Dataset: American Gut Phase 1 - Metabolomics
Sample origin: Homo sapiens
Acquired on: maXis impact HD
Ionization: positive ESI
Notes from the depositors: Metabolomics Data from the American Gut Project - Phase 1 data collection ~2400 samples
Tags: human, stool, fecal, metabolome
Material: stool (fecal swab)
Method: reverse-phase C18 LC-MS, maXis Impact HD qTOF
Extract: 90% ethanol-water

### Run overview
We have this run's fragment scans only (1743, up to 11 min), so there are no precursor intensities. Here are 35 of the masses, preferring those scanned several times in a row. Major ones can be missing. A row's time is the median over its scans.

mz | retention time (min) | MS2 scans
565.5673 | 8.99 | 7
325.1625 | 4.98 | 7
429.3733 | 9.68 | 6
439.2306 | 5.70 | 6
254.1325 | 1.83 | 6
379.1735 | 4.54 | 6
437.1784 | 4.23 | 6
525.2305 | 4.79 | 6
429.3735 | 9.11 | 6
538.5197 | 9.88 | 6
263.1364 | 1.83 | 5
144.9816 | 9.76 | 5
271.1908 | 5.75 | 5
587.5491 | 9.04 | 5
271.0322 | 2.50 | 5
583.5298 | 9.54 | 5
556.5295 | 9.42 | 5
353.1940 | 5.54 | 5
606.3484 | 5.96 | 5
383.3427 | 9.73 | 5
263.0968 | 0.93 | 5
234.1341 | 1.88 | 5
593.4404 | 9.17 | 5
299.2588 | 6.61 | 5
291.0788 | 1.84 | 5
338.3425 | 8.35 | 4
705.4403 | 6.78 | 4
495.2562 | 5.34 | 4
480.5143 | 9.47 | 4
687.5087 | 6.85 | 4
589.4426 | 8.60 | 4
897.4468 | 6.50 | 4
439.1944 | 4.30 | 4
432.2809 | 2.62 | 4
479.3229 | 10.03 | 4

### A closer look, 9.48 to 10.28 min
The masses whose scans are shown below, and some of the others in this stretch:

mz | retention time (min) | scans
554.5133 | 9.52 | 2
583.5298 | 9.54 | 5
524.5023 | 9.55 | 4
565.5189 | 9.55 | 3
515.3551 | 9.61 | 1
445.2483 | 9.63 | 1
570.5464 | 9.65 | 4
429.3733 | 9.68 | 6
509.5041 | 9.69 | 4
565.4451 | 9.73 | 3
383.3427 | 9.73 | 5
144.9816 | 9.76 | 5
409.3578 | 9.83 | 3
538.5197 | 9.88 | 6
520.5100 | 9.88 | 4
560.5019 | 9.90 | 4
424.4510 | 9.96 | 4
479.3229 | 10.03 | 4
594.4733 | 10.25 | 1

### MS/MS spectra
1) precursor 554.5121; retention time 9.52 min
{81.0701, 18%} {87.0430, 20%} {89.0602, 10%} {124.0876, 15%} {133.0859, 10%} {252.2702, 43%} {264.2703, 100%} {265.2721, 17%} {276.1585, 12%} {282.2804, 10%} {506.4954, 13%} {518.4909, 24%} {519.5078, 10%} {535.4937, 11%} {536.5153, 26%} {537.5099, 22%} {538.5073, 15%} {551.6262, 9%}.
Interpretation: Ion formula C34H68NO4+; adduct and structure open. This scan alone may not settle the call.

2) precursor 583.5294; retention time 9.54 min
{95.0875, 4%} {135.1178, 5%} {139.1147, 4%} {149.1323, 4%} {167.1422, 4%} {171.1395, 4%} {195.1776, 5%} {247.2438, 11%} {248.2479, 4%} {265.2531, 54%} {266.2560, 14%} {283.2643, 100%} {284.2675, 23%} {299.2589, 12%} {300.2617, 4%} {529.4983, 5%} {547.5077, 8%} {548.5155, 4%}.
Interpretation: C36H71O5+; most likely C36H70O5 as [M+H]+. No structure assigned.

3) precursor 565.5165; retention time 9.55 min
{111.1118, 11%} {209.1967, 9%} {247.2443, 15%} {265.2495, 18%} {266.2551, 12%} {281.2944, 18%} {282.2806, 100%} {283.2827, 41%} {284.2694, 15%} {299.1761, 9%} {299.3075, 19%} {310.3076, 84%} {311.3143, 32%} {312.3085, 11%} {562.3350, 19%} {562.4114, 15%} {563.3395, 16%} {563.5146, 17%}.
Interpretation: Ion formula C36H69O4+; adduct and structure open. This scan alone may not settle the call. Much of the strong signal is not assigned to this ion.

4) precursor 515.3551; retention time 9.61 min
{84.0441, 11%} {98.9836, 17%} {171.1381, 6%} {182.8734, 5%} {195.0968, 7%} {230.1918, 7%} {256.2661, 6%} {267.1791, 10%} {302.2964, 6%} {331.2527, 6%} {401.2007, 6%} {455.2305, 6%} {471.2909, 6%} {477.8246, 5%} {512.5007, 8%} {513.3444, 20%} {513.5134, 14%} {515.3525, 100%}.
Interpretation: Low-mass fragments fit 171.1381 C10H19O2+, 84.0441 C4H6NO+. Possible markers: 84.0441 (glutamate or glutamine fragment). Formula: undetermined. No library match.

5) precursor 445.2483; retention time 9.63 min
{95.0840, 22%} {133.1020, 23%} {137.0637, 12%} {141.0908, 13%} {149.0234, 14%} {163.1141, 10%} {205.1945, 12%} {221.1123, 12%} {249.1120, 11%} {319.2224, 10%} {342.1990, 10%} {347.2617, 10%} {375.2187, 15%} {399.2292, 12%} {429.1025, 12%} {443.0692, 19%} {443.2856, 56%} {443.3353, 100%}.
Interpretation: Low-mass fragments fit 141.0908 C8H13O2+. Formula: undetermined. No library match.

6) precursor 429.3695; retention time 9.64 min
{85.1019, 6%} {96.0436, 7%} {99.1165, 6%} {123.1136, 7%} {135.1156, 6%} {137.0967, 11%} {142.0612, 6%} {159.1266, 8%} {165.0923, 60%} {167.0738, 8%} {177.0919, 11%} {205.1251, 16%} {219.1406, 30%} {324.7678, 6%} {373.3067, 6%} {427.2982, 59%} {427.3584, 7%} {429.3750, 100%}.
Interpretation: Low-mass fragments fit 142.0612 C5H8N3O2+, 137.0967 C9H13O+, 99.1165 C7H15+. Formula: undetermined. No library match.

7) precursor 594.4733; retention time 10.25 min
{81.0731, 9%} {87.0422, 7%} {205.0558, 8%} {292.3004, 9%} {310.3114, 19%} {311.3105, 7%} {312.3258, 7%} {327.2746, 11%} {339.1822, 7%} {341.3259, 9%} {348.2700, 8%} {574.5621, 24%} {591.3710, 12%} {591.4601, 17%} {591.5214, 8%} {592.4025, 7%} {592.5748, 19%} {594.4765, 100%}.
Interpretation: Ion formula probably C35H64NO6+.

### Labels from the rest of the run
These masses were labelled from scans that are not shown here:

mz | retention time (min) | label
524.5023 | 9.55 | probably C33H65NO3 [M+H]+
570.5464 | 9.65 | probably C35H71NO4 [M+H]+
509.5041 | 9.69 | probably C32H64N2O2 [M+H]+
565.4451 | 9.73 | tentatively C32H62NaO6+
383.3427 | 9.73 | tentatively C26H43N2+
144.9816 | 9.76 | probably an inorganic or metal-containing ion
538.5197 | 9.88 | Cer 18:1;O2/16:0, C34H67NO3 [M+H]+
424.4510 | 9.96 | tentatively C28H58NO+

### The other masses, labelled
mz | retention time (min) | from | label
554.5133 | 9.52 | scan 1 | probably C34H68NO4+
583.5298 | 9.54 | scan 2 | probably C36H70O5 [M+H]+
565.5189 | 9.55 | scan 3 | probably C36H69O4+ (the spectrum may be mixed)
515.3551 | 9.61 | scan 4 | unlabelled
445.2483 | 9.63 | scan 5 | unlabelled
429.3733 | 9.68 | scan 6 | unlabelled
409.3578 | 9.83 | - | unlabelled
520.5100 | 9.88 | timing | probably [M+H-H2O]+ of the molecule that gives 538.5197 (Cer 18:1;O2/16:0)
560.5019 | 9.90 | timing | probably [M+Na]+ of the molecule that gives 538.5197 (Cer 18:1;O2/16:0)
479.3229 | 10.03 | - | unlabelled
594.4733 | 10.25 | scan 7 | tentatively C35H64NO6+

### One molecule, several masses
- At 9.88 min, 3 masses probably come from one molecule, Cer 18:1;O2/16:0 (C34H67NO3): 538.5197 [M+H]+, 560.5019 [M+Na]+ and 520.5100 [M+H-H2O]+.